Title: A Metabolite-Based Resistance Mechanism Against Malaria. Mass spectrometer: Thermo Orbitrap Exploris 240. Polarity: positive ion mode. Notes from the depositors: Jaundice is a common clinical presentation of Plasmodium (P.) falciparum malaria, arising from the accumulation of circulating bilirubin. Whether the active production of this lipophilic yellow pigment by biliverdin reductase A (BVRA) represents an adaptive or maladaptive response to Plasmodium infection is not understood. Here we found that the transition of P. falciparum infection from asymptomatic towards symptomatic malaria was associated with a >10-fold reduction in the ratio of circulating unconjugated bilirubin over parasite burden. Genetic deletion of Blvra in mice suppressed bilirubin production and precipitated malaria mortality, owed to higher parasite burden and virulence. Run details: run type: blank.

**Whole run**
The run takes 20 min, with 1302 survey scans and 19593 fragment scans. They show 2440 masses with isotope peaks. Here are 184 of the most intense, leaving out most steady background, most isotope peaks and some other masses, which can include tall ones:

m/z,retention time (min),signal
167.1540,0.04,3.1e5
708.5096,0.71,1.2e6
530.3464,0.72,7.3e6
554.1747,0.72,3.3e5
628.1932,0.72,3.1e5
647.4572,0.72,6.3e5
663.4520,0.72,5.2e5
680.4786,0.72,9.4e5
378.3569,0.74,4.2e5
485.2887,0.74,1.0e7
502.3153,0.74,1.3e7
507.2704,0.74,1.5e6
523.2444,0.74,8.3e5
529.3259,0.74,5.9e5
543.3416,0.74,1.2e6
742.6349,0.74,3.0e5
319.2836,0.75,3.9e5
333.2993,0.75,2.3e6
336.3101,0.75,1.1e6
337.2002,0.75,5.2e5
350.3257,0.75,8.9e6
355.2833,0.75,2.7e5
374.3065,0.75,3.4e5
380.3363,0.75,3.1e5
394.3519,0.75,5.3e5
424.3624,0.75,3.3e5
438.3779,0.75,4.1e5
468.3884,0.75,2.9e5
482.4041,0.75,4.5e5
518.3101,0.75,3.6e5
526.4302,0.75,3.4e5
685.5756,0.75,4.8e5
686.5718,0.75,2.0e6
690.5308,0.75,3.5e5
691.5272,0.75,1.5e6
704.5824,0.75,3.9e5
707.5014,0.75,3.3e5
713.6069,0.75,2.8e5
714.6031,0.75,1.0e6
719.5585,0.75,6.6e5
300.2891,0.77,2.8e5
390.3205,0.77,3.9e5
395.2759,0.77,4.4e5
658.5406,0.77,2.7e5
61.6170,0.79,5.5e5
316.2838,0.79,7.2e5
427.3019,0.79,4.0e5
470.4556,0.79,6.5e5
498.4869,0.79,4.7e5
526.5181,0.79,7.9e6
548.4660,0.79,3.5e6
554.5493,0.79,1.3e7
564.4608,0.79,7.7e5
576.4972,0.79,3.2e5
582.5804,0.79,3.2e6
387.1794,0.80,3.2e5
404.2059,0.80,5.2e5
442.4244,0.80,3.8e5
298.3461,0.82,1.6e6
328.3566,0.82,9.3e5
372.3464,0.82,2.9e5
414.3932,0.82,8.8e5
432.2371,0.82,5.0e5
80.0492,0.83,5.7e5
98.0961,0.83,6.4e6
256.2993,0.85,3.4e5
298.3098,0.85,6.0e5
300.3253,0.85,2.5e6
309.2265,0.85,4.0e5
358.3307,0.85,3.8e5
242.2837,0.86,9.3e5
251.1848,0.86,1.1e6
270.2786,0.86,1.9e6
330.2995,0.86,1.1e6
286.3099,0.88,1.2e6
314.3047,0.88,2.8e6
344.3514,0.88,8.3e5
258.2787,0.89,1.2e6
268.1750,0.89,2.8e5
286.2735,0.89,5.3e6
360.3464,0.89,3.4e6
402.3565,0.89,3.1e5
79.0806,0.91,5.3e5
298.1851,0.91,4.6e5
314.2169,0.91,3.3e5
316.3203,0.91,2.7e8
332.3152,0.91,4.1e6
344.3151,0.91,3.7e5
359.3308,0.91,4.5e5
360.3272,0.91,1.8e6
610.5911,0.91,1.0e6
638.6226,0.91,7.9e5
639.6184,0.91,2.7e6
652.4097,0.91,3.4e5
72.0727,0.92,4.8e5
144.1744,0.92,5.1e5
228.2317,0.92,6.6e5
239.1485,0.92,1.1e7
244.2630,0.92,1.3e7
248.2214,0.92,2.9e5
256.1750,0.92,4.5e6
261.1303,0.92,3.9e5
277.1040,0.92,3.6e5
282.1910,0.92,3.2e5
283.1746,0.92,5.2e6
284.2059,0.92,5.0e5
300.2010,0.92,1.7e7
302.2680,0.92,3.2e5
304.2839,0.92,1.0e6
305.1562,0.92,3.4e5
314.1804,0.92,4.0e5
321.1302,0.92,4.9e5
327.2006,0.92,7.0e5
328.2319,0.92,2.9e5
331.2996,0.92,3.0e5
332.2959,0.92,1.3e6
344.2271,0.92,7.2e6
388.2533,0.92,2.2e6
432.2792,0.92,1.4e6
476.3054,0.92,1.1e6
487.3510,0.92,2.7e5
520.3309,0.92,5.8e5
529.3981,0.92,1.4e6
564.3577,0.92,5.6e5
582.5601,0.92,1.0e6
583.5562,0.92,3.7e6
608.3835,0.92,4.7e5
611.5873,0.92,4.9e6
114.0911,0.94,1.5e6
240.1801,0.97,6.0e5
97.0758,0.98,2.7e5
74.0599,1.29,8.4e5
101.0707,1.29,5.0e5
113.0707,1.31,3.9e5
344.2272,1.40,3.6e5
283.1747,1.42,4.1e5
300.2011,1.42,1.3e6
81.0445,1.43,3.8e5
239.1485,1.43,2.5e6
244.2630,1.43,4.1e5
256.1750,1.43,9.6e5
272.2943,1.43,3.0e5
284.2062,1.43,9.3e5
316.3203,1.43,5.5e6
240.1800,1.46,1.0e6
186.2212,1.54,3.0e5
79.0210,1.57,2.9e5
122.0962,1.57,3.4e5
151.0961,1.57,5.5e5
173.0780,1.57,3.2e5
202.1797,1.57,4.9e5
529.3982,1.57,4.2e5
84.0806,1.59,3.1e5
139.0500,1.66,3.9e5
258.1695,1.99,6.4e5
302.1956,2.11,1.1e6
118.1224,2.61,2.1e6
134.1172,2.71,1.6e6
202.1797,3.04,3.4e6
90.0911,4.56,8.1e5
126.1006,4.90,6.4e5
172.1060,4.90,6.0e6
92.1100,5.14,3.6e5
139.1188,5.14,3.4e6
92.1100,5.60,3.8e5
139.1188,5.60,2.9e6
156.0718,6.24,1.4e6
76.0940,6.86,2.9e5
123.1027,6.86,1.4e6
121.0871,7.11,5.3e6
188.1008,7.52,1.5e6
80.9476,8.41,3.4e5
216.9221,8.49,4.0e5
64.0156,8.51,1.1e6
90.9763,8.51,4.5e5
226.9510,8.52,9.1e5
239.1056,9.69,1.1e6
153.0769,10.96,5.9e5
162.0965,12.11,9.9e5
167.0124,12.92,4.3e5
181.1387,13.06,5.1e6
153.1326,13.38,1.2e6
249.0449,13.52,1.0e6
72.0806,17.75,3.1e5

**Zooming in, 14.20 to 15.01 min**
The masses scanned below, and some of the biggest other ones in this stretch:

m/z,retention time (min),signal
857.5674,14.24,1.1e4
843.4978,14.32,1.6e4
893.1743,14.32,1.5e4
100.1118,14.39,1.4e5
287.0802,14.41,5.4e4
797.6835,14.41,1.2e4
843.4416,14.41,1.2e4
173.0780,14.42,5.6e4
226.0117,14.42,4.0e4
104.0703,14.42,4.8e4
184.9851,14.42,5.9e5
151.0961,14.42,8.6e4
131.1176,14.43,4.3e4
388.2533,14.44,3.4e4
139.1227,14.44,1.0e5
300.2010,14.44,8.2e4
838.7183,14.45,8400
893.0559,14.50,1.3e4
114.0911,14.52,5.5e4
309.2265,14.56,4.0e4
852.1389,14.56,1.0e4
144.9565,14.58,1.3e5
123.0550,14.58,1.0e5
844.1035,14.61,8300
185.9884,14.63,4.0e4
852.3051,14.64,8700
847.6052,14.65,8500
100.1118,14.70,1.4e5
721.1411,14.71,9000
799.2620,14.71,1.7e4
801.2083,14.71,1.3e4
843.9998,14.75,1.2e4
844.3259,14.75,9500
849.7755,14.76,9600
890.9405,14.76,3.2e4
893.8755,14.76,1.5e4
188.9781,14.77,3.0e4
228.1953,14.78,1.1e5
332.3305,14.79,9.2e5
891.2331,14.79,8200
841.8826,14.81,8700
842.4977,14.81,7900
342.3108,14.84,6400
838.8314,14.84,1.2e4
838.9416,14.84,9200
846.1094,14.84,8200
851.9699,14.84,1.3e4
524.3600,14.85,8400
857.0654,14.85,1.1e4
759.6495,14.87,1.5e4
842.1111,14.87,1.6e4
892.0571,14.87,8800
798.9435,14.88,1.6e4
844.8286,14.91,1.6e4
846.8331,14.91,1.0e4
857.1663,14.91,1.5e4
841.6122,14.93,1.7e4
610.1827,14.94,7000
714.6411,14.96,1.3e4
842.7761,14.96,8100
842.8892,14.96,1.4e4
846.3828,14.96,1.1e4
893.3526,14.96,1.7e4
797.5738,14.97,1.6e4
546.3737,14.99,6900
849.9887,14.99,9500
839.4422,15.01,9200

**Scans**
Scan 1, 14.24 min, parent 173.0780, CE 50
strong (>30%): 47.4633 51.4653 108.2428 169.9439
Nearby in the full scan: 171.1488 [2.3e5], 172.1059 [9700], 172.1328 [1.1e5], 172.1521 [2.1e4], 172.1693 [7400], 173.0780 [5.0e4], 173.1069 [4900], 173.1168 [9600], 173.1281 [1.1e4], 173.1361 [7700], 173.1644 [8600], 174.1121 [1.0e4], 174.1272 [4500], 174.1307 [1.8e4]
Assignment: Ion formula C6H14NaO4+; adduct and structure open. Another ion of the same compound would help confirm this. Much of the strong signal is not assigned to this ion.

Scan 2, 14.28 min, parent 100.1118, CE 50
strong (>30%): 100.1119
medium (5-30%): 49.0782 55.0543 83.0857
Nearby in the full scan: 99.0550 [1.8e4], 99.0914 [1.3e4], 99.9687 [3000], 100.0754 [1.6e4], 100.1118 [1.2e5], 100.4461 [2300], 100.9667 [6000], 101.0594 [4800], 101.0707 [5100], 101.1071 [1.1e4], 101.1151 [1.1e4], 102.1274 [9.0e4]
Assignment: Ion formula C6H14N+; adduct and structure open.

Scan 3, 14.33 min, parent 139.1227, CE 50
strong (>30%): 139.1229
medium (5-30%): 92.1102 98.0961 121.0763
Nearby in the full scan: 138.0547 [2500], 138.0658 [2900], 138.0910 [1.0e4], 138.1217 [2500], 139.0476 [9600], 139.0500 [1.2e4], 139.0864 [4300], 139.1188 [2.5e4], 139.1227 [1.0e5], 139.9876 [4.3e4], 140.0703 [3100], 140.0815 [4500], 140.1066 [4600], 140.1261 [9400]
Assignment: Ion formula C8H15N2+; adduct and structure open. A better scan would help confirm this.

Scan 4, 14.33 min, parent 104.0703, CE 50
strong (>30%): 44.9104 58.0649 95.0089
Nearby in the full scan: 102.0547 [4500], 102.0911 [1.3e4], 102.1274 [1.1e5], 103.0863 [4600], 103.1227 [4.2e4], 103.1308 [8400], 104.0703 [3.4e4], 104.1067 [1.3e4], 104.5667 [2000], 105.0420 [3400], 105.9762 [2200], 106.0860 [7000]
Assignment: C4H10NO2+; most likely C4H9NO2 as [M+H]+. No structure assigned.

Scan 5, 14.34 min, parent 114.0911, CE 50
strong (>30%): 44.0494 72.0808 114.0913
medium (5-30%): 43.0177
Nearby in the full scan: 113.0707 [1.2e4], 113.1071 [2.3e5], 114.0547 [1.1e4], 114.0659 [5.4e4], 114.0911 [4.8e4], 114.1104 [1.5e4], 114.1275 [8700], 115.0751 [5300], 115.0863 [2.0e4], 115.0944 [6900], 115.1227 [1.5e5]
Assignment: Fragments: 72.0808 C4H10N+, 44.0494 C2H6N+. Best ion formula, uncertain: C6H12NO+. The spectrum may be mixed.

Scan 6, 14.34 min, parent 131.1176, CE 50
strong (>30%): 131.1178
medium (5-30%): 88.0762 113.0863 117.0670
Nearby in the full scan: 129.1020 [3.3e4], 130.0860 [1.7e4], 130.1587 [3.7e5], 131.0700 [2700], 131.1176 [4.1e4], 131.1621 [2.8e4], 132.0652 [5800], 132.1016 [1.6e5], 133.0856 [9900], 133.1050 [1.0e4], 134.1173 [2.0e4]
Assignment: Best ion formula, uncertain: C6H15N2O+.

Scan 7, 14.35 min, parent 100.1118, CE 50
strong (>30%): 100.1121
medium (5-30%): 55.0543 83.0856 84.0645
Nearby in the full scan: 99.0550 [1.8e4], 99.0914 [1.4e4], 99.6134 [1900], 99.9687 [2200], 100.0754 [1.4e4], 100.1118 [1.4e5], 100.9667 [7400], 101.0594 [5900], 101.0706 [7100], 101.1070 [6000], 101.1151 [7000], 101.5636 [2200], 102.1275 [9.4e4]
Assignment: Fragment formulas: 83.0856 C6H11+, 55.0543 C4H7+. Ion formula C6H14N+; adduct and structure open.

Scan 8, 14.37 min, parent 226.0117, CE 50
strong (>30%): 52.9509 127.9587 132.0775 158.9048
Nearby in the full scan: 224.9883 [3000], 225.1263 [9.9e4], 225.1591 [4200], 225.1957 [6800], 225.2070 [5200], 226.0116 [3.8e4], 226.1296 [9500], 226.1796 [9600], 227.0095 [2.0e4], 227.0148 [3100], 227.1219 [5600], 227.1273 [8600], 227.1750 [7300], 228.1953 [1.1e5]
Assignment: Likely inorganic or metal-containing ion.

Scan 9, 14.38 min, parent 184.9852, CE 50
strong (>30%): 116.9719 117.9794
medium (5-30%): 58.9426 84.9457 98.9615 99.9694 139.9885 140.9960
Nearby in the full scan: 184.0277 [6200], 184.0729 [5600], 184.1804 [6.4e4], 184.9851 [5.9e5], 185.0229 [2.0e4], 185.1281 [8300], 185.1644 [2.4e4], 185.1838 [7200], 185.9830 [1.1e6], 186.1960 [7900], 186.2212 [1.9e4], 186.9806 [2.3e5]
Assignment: Likely inorganic or metal-containing ion.

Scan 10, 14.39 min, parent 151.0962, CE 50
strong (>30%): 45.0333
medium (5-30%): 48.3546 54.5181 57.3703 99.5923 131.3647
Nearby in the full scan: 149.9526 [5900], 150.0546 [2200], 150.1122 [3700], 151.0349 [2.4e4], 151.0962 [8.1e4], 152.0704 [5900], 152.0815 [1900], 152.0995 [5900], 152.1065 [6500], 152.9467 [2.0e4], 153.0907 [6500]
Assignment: Ion formula C6H15O4+; adduct and structure open. A better scan would help confirm this. Much of the strong signal is not assigned to this ion.

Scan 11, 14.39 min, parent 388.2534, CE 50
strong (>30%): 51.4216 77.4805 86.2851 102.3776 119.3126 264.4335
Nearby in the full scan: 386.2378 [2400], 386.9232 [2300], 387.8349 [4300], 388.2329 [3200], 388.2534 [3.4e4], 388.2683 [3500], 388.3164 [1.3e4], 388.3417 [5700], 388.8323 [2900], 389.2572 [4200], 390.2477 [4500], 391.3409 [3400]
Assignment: Best ion formula, uncertain: C16H38NO9+. A better scan would help confirm this. Much of the strong signal is not assigned to this ion.

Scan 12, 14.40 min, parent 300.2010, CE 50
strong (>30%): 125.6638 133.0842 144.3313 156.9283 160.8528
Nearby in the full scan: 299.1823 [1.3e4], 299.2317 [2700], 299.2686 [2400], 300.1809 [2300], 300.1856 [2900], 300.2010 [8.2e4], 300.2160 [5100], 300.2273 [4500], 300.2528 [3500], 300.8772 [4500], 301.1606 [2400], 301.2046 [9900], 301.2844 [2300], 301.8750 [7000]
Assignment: Best ion formula, uncertain: C12H30NO7+. Another ion of the same compound would help confirm this. Much of the strong signal is not assigned to this ion.

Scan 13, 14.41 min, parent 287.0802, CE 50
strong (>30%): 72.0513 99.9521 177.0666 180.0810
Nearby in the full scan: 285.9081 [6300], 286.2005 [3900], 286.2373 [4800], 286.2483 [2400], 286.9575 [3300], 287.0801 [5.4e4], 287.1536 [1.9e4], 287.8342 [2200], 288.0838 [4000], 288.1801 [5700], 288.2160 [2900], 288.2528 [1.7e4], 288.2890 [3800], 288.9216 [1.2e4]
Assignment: Best ion formula, uncertain: C9H21O6P2+. A better scan would help confirm this.

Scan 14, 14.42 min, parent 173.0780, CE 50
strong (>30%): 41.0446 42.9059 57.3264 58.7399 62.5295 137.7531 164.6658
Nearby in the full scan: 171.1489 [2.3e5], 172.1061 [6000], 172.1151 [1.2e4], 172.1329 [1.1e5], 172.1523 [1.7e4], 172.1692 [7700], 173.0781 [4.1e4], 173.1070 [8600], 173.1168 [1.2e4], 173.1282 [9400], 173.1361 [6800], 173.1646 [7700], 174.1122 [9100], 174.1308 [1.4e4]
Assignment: Ion formula C6H14NaO4+; adduct and structure open. Another ion of the same compound would help confirm this. Much of the strong signal is not assigned to this ion. The spectrum may be mixed.

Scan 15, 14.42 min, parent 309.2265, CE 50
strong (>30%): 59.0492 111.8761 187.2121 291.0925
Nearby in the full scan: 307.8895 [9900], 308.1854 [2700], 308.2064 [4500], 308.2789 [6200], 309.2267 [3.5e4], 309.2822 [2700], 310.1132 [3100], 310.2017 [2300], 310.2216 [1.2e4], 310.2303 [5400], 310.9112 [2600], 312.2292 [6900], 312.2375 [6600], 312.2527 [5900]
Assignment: Best ion formula, uncertain: C15H33O6+. A better scan would help confirm this.

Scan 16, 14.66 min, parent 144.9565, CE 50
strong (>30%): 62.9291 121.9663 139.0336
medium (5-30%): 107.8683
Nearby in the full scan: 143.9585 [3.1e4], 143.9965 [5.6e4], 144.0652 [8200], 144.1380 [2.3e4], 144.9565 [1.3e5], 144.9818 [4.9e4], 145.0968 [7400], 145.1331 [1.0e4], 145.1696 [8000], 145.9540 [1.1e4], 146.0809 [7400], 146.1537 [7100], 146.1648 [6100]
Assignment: Likely inorganic or metal-containing ion.

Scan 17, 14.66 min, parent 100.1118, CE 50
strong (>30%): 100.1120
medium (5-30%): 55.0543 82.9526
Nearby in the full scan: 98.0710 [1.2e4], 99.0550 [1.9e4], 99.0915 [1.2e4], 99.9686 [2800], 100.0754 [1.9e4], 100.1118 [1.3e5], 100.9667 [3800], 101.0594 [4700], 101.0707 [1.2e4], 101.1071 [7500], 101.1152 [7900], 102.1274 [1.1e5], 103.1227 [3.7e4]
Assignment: Ion formula C6H14N+; adduct and structure open. A better scan would help confirm this.

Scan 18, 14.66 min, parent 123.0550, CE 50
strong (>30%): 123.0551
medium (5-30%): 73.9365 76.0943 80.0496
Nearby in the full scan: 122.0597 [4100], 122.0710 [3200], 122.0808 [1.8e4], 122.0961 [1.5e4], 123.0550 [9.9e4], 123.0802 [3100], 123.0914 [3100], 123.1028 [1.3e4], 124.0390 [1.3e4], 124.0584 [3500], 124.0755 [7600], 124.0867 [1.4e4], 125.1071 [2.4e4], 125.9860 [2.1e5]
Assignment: C6H7N2O+; most likely C6H6N2O as [M+H]+. No structure assigned.
Ranked candidates for C6H6N2O [M+H]+: Nicotinamide, NC(=O)c1cccnc1: 0.32; Isonicotinamide, NC(=O)c1ccncc1: 0.10; 4H-pyrrolo[1,2-e][1,2,5]oxadiazine, C1=NOc2cccn2C1: 0.05; something else: 0.53

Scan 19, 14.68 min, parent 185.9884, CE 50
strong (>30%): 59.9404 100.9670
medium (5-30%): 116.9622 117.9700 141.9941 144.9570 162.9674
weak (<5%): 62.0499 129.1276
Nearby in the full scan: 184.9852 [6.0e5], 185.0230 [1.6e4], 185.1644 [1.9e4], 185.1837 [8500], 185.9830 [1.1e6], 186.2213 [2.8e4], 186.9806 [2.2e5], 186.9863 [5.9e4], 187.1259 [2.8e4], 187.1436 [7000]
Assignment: Likely inorganic or metal-containing ion. The spectrum may be mixed.

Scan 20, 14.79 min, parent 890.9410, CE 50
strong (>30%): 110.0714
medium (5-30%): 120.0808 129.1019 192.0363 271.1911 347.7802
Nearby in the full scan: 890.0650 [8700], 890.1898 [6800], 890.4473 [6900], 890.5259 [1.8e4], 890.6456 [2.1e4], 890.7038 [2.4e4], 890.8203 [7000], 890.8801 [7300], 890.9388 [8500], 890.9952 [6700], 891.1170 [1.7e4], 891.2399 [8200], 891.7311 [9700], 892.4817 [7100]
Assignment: No annotation. The spectrum may be mixed.

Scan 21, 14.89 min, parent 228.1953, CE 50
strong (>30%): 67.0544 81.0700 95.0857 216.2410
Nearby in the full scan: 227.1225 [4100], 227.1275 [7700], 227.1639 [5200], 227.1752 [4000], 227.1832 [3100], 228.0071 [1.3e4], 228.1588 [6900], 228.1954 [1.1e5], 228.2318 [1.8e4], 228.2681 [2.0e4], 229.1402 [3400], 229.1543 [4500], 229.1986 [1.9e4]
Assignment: Fragment formulas: 95.0857 C7H11+, 81.0700 C6H9+, 67.0544 C5H7+. Ion formula C13H26NO2+; adduct and structure open.

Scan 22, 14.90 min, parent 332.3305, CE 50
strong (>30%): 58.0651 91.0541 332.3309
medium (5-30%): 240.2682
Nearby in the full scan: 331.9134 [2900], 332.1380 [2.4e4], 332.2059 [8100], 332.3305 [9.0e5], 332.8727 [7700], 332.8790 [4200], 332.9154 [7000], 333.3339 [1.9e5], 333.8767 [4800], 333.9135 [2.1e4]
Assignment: Fragment formulas: 240.2682 C16H34N+, 91.0541 C7H7+, 58.0651 C3H8N+. Ion formula C23H42N+; adduct and structure open. Class: Benzene and substituted derivatives.

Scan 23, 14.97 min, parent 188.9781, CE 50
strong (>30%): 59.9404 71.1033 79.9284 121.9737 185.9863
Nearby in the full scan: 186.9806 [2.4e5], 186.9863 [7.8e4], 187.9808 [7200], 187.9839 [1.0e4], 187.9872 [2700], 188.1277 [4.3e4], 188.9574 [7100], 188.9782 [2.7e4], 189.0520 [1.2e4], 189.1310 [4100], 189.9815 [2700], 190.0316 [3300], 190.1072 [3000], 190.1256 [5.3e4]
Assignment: Likely inorganic or metal-containing ion.

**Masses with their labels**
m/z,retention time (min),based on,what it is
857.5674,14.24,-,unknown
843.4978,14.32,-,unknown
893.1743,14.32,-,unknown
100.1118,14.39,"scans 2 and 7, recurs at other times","C6H14N+ (perhaps background, or a peak's tail)"
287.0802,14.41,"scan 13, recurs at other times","tentatively C9H21O6P2+ (perhaps background, or a peak's tail)"
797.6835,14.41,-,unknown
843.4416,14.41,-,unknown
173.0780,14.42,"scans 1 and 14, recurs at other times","probably C6H14NaO4+ (the spectrum may be mixed) (perhaps background, or a peak's tail)"
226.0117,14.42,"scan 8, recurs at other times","probably an inorganic or metal-containing ion (perhaps background, or a peak's tail)"
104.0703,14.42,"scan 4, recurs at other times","probably C4H9NO2 [M+H]+ (perhaps background, or a peak's tail)"
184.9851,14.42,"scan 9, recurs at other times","probably an inorganic or metal-containing ion (perhaps background, or a peak's tail)"
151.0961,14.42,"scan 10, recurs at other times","probably C6H15O4+ (the spectrum may be mixed) (perhaps background, or a peak's tail)"
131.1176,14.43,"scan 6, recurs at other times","tentatively C6H15N2O+ (perhaps background, or a peak's tail)"
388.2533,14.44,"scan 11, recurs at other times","tentatively C16H38NO9+ (the spectrum may be mixed) (perhaps background, or a peak's tail)"
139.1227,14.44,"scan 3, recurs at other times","probably C8H15N2+ (perhaps background, or a peak's tail)"
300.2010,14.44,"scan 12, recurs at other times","tentatively C12H30NO7+ (the spectrum may be mixed) (perhaps background, or a peak's tail)"
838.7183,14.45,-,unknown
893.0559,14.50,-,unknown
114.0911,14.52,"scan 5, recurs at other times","tentatively C6H12NO+ (the spectrum may be mixed) (perhaps background, or a peak's tail)"
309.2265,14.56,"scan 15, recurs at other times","tentatively C15H33O6+ (perhaps background, or a peak's tail)"
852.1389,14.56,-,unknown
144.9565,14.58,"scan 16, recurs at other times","probably an inorganic or metal-containing ion (perhaps background, or a peak's tail)"
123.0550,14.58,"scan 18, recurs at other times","probably C6H6N2O [M+H]+ (perhaps background, or a peak's tail)"
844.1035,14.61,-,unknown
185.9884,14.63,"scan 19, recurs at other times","probably an inorganic or metal-containing ion (perhaps background, or a peak's tail)"
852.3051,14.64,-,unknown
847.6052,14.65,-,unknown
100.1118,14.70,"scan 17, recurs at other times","probably C6H14N+ (perhaps background, or a peak's tail)"
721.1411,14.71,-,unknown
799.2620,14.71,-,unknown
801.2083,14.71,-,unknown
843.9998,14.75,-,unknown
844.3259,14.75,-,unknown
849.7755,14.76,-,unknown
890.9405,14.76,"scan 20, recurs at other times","unknown (perhaps background, or a peak's tail)"
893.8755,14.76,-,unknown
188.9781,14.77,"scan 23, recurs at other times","probably an inorganic or metal-containing ion (perhaps background, or a peak's tail)"
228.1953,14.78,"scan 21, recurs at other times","C13H26NO2+ (perhaps background, or a peak's tail)"
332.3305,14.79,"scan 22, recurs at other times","C23H42N+ (perhaps background, or a peak's tail)"
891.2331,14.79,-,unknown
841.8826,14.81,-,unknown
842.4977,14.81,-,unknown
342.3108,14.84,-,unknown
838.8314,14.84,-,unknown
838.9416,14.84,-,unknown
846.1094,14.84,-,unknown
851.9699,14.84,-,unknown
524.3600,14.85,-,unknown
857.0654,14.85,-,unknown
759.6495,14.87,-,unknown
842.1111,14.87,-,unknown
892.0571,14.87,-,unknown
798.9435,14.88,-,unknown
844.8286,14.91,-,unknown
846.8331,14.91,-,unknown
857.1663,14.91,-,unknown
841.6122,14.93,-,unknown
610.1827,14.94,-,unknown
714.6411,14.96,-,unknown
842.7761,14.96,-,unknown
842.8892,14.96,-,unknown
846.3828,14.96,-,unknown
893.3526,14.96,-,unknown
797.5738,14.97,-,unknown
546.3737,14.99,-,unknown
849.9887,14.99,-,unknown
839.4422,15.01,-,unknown